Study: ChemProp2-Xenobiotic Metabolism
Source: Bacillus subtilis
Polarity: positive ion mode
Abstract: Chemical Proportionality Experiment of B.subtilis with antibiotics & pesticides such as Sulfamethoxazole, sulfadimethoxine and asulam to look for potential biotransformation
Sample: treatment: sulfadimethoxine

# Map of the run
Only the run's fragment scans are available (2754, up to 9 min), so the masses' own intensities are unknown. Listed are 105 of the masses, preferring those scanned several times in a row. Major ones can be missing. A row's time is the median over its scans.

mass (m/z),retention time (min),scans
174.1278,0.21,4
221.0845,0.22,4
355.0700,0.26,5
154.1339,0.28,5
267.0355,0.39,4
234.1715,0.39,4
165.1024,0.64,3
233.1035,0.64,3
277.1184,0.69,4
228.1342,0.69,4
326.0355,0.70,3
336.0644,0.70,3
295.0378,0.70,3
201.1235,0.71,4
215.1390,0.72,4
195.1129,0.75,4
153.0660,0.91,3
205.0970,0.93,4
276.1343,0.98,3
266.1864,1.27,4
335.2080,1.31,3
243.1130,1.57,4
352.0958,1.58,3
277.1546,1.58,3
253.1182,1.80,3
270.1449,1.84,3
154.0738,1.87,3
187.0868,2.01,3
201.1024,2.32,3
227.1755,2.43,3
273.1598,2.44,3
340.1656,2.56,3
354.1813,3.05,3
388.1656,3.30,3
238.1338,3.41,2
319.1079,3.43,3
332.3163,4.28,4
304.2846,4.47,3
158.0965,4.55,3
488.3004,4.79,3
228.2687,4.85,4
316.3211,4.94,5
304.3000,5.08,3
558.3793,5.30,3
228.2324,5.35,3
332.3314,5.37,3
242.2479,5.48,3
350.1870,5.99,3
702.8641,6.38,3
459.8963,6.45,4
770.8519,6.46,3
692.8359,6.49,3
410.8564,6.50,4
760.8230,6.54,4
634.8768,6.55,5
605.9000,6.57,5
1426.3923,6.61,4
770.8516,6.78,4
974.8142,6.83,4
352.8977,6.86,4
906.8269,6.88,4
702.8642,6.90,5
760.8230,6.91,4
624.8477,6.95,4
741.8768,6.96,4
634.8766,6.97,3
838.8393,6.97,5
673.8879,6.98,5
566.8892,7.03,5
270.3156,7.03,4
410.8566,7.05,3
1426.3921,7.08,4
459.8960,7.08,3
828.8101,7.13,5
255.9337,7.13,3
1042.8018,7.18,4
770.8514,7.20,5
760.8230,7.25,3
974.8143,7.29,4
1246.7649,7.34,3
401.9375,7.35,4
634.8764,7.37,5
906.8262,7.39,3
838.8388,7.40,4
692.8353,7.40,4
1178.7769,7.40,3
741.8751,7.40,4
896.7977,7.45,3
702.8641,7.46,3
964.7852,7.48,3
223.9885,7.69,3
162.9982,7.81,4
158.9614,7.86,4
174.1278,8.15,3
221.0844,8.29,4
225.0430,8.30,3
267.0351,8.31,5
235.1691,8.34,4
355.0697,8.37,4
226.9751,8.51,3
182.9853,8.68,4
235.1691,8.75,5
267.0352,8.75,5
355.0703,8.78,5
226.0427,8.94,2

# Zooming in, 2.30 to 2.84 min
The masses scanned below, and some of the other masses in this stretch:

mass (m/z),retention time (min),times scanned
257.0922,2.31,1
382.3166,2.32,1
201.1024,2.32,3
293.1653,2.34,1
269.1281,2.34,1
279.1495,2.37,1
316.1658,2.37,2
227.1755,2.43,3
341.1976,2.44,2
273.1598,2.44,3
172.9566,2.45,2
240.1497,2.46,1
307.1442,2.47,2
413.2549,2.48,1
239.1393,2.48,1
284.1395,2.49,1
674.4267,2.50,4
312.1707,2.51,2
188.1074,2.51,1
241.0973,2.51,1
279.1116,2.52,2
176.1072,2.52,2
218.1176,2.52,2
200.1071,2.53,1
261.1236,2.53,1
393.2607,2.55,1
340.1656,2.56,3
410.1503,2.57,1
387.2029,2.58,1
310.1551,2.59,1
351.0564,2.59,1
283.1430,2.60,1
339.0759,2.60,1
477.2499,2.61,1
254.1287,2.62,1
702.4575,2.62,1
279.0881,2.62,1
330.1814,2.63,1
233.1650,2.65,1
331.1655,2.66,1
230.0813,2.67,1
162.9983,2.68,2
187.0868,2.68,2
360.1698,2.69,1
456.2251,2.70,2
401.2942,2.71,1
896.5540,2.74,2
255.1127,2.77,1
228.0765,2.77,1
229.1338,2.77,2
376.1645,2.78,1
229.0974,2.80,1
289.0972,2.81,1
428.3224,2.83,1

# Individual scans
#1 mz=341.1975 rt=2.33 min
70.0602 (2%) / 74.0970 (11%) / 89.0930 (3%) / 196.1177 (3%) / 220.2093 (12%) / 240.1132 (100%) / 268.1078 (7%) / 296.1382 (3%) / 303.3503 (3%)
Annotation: Ion formula probably C19H25N4O2+. This ion alone may not settle the call.
Assigned peaks: 268.1078 = C15H14N3O2+ (loss of C4H11N) | 240.1132 = C14H14N3O+ (loss of C5H11NO) | 74.0970 = C4H12N+

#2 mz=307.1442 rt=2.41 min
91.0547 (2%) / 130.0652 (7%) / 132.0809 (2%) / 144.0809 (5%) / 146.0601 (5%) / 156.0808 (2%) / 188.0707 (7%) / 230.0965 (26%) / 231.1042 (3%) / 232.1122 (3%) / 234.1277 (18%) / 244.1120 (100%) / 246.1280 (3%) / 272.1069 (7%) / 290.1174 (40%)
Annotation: Likely O=C(O)C1Cc2c([nH]c3ccccc23)C(Cc2ccccc2)N1 (C19H18N2O2, [M+H]+).
Assigned peaks: 290.1174 = C19H16NO2+ (loss of NH3) | 272.1069 = C19H14NO+ (loss of H2O + NH3) | 244.1120 = C18H14N+ (loss of CH5NO2) | 234.1277 = C17H16N+ (loss of C2H3NO2) | 230.0965 = C17H12N+ (loss of C2H7NO2) | 188.0707 = C11H10NO2+ (loss of C8H9N) | 146.0601 = C9H8NO+ (loss of C10H11NO) | 144.0809 = C10H10N+ (loss of C9H9NO2) | 130.0652 = C9H8N+ indolylmethyl (quinolinium)
Possible structures for C19H18N2O2 [M+H]+ (probability): O=C(O)C1Cc2c([nH]c3ccccc23)C(Cc2ccccc2)N1 70% | other 30%

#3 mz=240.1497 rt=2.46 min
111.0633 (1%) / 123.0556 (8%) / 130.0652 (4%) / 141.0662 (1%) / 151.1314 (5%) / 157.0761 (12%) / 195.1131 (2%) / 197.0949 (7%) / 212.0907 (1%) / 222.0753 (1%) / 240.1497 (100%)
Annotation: The ion is C15H18N3+.
Assigned peaks: 240.1497 = precursor | 197.0949 = C12H11N3+• | 157.0761 = C10H9N2+ (loss of C5H9N) | 130.0652 = C9H8N+ (loss of C6H10N2)
Possible structures for C15H17N3 [M+H]+ (probability): 3-(2-butyl-1H-imidazol-5-yl)-1H-indole, CCCCc1ncc(-c2c[nH]c3ccccc23)[nH]1 13% | other 87%

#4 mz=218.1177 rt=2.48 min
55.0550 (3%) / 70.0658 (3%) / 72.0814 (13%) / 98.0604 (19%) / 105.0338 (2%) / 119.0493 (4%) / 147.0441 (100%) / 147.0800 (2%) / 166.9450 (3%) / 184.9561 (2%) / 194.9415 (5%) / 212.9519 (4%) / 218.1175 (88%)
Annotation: [M+H]+ of C13H15NO2; best candidate, uncertain: 3-(4-hydroxyphenyl)-1-pyrrolidin-1-ylprop-2-en-1-one, O=C(C=Cc1ccc(O)cc1)N1CCCC1. Class: Cinnamic acids and derivatives.
Assigned peaks: 218.1175 = precursor | 147.0441 = C9H7O2+ (loss of C4H9N) | 119.0493 = C8H7O+ (loss of C5H9NO) | 98.0604 = C5H8NO+ (loss of C8H8O) | 72.0814 = C4H10N+ (loss of C9H6O2)
Possible structures for C13H15NO2 [M+H]+ (probability): 3-(4-hydroxyphenyl)-1-pyrrolidin-1-ylprop-2-en-1-one, O=C(C=Cc1ccc(O)cc1)N1CCCC1 64% | other 36%

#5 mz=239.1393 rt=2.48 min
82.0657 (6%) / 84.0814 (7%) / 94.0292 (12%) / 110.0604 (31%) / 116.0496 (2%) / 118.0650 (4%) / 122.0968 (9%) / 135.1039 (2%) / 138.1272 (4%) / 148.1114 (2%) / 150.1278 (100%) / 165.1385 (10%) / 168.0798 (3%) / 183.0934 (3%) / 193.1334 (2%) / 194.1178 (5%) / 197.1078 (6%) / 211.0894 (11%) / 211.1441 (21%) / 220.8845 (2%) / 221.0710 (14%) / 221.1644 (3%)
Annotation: Ion formula probably C12H19N2O3+.
Assigned peaks: 211.1441 = C11H19N2O2+ (loss of CO) | 194.1178 = C11H16NO2+ (loss of CH3NO) | 165.1385 = C10H17N2+ (loss of C2H2O3) | 150.1278 = C10H16N+ (loss of C2H3NO3) | 122.0968 = C8H12N+ (loss of C4H7NO3) | 118.0650 = C8H8N+ (loss of C4H11NO3) | 110.0604 = C6H8NO+ (loss of C6H11NO2) | 94.0292 = C5H4NO+ (loss of C7H15NO2) | 84.0814 = C5H10N+ (loss of C7H9NO3) | 82.0657 = C5H8N+ (loss of C7H11NO3)

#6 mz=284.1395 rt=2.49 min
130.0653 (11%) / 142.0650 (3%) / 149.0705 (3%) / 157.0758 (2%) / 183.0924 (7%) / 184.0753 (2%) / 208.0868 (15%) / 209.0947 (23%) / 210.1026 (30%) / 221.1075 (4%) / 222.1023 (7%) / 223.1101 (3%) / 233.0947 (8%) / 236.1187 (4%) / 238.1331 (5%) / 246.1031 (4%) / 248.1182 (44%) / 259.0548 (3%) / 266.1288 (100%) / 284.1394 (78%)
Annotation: C16H18N3O2+; most likely C16H17N3O2 as [M+H]+. No structure assigned.
Assigned peaks: 284.1394 = precursor | 266.1288 = C16H16N3O+ (loss of H2O) | 248.1182 = C16H14N3+ (loss of 2 H2O) | 222.1023 = C14H12N3+ (loss of C2H6O2) | 221.1075 = C15H13N2+ (loss of CH5NO2) | 210.1026 = C13H12N3+ (loss of C3H6O2) | 209.0947 = C13H11N3+• | 208.0868 = C13H10N3+ (loss of C3H8O2) | 183.0924 = C12H11N2+ (loss of C4H7NO2) | 130.0653 = C9H8N+ (loss of C7H10N2O2)

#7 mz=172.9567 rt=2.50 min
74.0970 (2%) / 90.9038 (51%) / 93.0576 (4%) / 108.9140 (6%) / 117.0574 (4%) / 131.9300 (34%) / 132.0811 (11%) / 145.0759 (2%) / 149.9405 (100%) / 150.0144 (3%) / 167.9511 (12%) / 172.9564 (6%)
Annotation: Likely inorganic or metal-containing ion.

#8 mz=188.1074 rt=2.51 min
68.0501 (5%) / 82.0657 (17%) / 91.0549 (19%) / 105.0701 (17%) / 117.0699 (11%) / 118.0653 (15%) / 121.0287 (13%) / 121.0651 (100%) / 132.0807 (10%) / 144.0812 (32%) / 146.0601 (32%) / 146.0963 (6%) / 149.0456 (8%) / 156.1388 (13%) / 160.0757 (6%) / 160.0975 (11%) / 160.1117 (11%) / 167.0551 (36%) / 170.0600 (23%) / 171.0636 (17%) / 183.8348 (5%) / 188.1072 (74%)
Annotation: Ion formula probably C12H14NO+. Possibly formed in the source.
Assigned peaks: 188.1072 = precursor | 160.1117 = C11H14N+ (loss of CO) | 160.0757 = C10H10NO+ (loss of C2H4) | 146.0963 = C10H12N+ (loss of C2H2O) | 146.0601 = C9H8NO+ (loss of C3H6) | 144.0812 = C10H10N+ (loss of C2H4O) | 132.0807 = C9H10N+ (loss of C3H4O) | 121.0651 = C8H9O+ (loss of C4H5N) | 118.0653 = C8H8N+ (loss of C4H6O) | 117.0699 = C9H9+ (loss of C3H5NO) | 105.0701 = C8H9+ (loss of C4H5NO) | 91.0549 = C7H7+ (loss of C5H7NO) | 82.0657 = C5H8N+ (loss of C7H6O) | 68.0501 = C4H6N+ (loss of C8H8O)

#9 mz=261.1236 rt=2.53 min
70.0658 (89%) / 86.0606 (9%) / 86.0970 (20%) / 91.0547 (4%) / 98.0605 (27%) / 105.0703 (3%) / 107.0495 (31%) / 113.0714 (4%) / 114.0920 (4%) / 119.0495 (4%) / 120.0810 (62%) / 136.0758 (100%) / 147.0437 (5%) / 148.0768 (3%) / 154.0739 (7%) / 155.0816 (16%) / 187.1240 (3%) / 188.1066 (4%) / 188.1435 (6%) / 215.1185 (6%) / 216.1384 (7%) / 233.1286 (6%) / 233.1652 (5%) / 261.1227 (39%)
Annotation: [M+H]+ of C14H16N2O3; probably cyclo(tyrosyl-prolyl), O=C1NC(Cc2ccc(O)cc2)C(=O)N2CCCC12 or a near isomer.
Assigned peaks: 261.1227 = precursor | 233.1286 = C13H17N2O2+ (loss of CO) | 215.1185 = C13H15N2O+ (loss of CH2O2) | 155.0816 = C7H11N2O2+ (loss of C7H6O) | 147.0437 = C9H7O2+ (loss of C5H10N2O) | 136.0758 = C8H10NO+ (loss of C6H7NO2) | 120.0810 = C8H10N+ (loss of C6H7NO3) | 107.0495 = C7H7O+ (loss of C7H10N2O2) | 98.0605 = C5H8NO+ (loss of C9H9NO2) | 91.0547 = C7H7+ (loss of C7H10N2O3) | 86.0970 = C5H12N+ (loss of C9H5NO3) | 86.0606 = C4H8NO+ (loss of C10H9NO2) | 70.0658 = C4H8N+ (loss of C10H9NO3)

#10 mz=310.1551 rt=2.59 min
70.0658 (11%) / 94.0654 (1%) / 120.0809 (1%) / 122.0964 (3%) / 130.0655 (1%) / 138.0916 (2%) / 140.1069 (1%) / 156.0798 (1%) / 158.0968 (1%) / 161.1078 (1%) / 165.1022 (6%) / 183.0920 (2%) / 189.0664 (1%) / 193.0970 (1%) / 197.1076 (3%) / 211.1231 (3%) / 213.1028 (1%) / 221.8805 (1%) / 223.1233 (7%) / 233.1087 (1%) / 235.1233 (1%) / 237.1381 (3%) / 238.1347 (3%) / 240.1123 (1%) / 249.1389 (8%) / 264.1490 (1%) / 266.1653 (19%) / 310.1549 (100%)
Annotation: C18H20N3O2+; most likely C18H19N3O2 as [M+H]+. No structure assigned.
Assigned peaks: 310.1549 = precursor | 266.1653 = C17H20N3+ (loss of CO2) | 264.1490 = C17H18N3+ (loss of CH2O2) | 249.1389 = C17H17N2+ (loss of CH3NO2) | 238.1347 = C15H16N3+ (loss of C3H4O2) | 237.1381 = C16H17N2+ (loss of C2H3NO2) | 223.1233 = C15H15N2+ (loss of C3H5NO2) | 211.1231 = C14H15N2+ (loss of C4H5NO2) | 197.1076 = C13H13N2+ (loss of C5H7NO2) | 193.0970 = C10H13N2O2+ (loss of C8H7N) | 183.0920 = C12H11N2+ (loss of C6H9NO2) | 165.1022 = C9H13N2O+ (loss of C9H7NO) | 140.1069 = C8H14NO+ (loss of C10H6N2O) | 138.0916 = C8H12NO+ (loss of C10H8N2O) | 130.0655 = C9H8N+ (loss of C9H12N2O2) | 122.0964 = C8H12N+ (loss of C10H8N2O2) | 120.0809 = C8H10N+ (loss of C10H10N2O2) | 70.0658 = C4H8N+

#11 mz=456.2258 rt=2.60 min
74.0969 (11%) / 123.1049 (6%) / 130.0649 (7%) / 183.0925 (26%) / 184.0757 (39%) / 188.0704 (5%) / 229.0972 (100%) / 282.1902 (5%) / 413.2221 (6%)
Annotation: Fragments with one fitting formula: 130.0649 C9H8N+, 74.0969 C4H12N+. Formula candidates: C26H31N3NaO3+, score 0.09.

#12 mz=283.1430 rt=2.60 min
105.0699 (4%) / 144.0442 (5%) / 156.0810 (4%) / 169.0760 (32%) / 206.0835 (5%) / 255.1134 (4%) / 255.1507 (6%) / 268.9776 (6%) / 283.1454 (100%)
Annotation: Fragments with one fitting formula: 156.0810 C11H10N+, 144.0442 C9H6NO+, 105.0699 C8H9+.

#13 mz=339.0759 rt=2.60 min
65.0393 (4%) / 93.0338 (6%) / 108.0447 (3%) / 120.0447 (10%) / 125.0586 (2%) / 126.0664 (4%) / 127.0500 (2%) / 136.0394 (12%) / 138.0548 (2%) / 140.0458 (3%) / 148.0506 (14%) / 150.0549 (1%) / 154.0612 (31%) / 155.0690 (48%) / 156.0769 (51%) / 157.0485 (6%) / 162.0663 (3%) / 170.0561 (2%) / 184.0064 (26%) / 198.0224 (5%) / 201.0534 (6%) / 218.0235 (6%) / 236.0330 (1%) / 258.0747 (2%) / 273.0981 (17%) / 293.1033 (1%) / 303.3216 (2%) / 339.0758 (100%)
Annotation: C13H15N4O5S+; most likely C13H14N4O5S as [M+H]+. No structure assigned. Class: Benzene and substituted derivatives.
Assigned peaks: 339.0758 = precursor | 273.0981 = C13H13N4O3+ (loss of H2O2S) | 218.0235 = C6H8N3O4S+ (loss of C7H7NO) | 198.0224 = C8H8NO3S+ (loss of C5H7N3O2) | 184.0064 = C7H6NO3S+ (loss of C6H9N3O2) | 162.0663 = C8H8N3O+ (loss of C5H7NO4S) | 157.0485 = C5H7N3O3+• | 156.0769 = C6H10N3O2+ (loss of C7H5NO3S) | 155.0690 = C6H9N3O2+• | 154.0612 = C6H8N3O2+ (loss of C7H7NO3S) | 148.0506 = C7H6N3O+ (loss of C6H9NO4S) | 140.0458 = C5H6N3O2+ (loss of C8H9NO3S) | 138.0548 = C7H8NO2+ | 136.0394 = C7H6NO2+ | 127.0500 = C5H7N2O2+ | 126.0664 = C5H8N3O+ | 120.0447 = C7H6NO+ | 108.0447 = C6H6NO+ | 93.0338 = C6H5O+ | 65.0393 = C5H5+
Possible structures for C13H14N4O5S [M+H]+ (probability): COc1cc(NS(=O)(=O)c2ccc(NC=O)cc2)nc(OC)n1 49% | COc1cc(OC)nc(NS(=O)(=O)c2ccc(NC=O)cc2)n1 (in silico) 6% | other 45%

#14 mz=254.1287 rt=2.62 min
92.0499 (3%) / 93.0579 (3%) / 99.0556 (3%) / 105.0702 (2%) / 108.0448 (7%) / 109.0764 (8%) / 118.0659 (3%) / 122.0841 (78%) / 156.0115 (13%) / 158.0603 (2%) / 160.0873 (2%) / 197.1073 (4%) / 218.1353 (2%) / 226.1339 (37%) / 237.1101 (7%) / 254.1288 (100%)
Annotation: Ion formula probably C15H16N3O+.
Assigned peaks: 254.1288 = precursor | 226.1339 = C14H16N3+ (loss of CO) | 197.1073 = C13H13N2+ (loss of C2H3NO) | 122.0841 = C7H10N2+• | 109.0764 = C6H9N2+ (loss of C9H7NO) | 108.0448 = C6H6NO+ (loss of C9H10N2)

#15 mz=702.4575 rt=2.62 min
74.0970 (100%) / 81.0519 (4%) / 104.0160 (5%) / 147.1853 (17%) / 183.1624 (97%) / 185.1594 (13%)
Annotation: Fragments with one fitting formula: 74.0970 C4H12N+. Formula candidates: C40H64NO9+, score 0.39.

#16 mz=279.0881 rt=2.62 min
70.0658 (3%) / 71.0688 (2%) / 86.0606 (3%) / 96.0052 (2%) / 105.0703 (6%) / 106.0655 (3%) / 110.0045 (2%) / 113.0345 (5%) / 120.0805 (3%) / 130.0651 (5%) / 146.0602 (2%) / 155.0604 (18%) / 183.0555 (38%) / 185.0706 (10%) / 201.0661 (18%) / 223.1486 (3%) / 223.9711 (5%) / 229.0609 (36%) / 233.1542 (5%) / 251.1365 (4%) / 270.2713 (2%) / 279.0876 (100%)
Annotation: C15H11N4O2+; most likely C15H10N4O2 as [M+H]+. No structure assigned.
Assigned peaks: 279.0876 = precursor | 201.0661 = C11H9N2O2+ (loss of C4H2N2) | 185.0706 = C11H9N2O+ (loss of C4H2N2O) | 183.0555 = C11H7N2O+ (loss of C4H4N2O) | 155.0604 = C10H7N2+ (loss of C5H4N2O2) | 146.0602 = C9H8NO+ (loss of C6H3N3O) | 130.0651 = C9H8N+ (loss of C6H3N3O2) | 113.0345 = C4H5N2O2+ (loss of C11H6N2)
Possible structures for C15H10N4O2 [M+H]+ (probability): O=C(c1cnc[nH]1)c1nccc2c1[nH]c1ccc(O)cc12 (in silico) 16% | O=C(c1cnc[nH]1)c1nc(O)cc2c1[nH]c1ccccc12 (in silico) 3% | other 81%

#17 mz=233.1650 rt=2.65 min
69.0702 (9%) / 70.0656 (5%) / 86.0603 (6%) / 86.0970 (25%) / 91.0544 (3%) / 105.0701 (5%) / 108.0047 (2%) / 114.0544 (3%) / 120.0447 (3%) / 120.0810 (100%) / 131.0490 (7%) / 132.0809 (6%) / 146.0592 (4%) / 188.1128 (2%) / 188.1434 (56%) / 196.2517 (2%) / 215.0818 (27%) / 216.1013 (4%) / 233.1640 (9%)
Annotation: The ion is C14H21N2O+.
Assigned peaks: 233.1640 = precursor | 188.1434 = C13H18N+ (loss of CH3NO) | 132.0809 = C9H10N+ (loss of C5H11NO) | 131.0490 = C9H7O+ (loss of C5H14N2) | 120.0810 = C8H10N+ (loss of C6H11NO) | 105.0701 = C8H9+ (loss of C6H12N2O) | 86.0970 = C5H12N+ (loss of C9H9NO) | 86.0603 = C4H8NO+ (loss of C10H13N) | 70.0656 = C4H8N+ (loss of C10H13NO) | 69.0702 = C5H9+ (loss of C9H12N2O)

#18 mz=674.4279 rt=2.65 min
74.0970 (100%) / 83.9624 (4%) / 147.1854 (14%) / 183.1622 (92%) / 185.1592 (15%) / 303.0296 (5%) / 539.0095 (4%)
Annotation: Fragments with one fitting formula: 74.0970 C4H12N+. Formula candidates: C38H60NO9+, score 0.10.

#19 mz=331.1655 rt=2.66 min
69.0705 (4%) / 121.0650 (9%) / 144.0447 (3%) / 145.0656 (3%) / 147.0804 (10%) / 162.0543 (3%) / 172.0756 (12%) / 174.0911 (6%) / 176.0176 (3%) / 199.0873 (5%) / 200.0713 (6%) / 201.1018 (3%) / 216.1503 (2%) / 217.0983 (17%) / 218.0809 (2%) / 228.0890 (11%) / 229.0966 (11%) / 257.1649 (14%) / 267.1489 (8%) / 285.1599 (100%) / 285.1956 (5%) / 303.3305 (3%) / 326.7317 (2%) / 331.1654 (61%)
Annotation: The ion is C18H23N2O4+.
Assigned peaks: 331.1654 = precursor | 285.1599 = C17H21N2O2+ (loss of CH2O2) | 267.1489 = C17H19N2O+ (loss of CH2O2 + H2O) | 257.1649 = C16H21N2O+ (loss of C2H2O3) | 229.0966 = C13H13N2O2+ (loss of C5H10O2) | 228.0890 = C13H12N2O2+• | 217.0983 = C12H13N2O2+ (loss of C6H10O2) | 200.0713 = C12H10NO2+ (loss of C6H13NO2) | 199.0873 = C12H11N2O+ (loss of C6H12O3) | 174.0911 = C11H12NO+ (loss of C7H11NO3) | 172.0756 = C11H10NO+ (loss of C7H13NO3) | 147.0804 = C10H11O+ (loss of C8H12N2O3) | 121.0650 = C8H9O+ | 69.0705 = C5H9+

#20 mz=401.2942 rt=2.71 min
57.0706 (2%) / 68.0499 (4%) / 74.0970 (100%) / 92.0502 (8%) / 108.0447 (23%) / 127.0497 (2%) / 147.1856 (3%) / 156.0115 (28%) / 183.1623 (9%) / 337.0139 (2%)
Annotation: Fragments with one fitting formula: 108.0447 C6H6NO+, 74.0970 C4H12N+.

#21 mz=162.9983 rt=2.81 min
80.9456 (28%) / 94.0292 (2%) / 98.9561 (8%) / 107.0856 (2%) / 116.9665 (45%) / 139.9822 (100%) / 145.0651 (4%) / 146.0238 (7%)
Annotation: Likely inorganic or metal-containing ion.

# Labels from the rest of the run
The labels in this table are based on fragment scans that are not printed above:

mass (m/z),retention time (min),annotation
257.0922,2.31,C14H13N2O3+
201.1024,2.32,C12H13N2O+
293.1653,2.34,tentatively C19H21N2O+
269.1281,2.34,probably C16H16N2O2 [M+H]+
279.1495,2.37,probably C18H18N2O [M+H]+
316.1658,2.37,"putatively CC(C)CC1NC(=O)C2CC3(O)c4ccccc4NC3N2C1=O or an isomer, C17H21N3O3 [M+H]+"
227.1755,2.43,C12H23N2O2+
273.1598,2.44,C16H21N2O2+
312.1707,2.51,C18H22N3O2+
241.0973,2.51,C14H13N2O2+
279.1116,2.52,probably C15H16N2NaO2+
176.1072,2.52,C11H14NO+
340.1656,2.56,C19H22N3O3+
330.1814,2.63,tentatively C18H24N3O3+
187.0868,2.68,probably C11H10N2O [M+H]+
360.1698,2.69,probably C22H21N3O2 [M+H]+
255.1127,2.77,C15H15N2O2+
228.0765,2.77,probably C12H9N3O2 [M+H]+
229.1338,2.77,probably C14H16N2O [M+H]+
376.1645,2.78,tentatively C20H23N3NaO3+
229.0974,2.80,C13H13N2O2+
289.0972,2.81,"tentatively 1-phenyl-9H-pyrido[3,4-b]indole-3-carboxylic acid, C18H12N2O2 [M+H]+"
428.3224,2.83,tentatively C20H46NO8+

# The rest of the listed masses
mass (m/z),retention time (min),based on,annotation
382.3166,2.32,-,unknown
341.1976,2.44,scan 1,tentatively C19H25N4O2+
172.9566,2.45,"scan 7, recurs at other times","probably an inorganic or metal-containing ion (perhaps background, or a peak's tail)"
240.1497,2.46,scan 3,C15H18N3+
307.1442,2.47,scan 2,"likely O=C(O)C1Cc2c([nH]c3ccccc23)C(Cc2ccccc2)N1, C19H18N2O2 [M+H]+"
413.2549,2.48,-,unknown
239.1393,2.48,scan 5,tentatively C12H19N2O3+
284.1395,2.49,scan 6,probably C16H17N3O2 [M+H]+
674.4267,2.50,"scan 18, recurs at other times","unknown (perhaps background, or a peak's tail)"
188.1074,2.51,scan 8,tentatively C12H14NO+
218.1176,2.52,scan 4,"tentatively 3-(4-hydroxyphenyl)-1-pyrrolidin-1-ylprop-2-en-1-one, C13H15NO2 [M+H]+"
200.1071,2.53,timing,probably [M+H-H2O]+ of the molecule that gives 218.1176 (C13H15NO2)
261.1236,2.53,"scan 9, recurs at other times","likely cyclo(tyrosyl-prolyl) or an isomer, C14H16N2O3 [M+H]+ (perhaps background, or a peak's tail)"
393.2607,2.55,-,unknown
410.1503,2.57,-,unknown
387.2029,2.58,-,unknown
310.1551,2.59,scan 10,probably C18H19N3O2 [M+H]+
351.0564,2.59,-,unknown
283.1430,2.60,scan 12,unknown
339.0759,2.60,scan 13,probably C13H14N4O5S [M+H]+
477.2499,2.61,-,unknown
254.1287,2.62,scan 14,tentatively C15H16N3O+
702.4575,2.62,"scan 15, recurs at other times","unknown (perhaps background, or a peak's tail)"
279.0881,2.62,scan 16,probably C15H10N4O2 [M+H]+
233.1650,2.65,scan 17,C14H21N2O+
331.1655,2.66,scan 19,C18H23N2O4+
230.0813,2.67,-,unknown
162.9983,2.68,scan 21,probably an inorganic or metal-containing ion
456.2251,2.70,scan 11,unknown
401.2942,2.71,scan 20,unknown
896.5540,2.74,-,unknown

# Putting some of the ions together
- At 2.52 min, 2 masses probably come from one molecule, tentatively 3-(4-hydroxyphenyl)-1-pyrrolidin-1-ylprop-2-en-1-one (C13H15NO2): 218.1176 [M+H]+ and 200.1071 [M+H-H2O]+.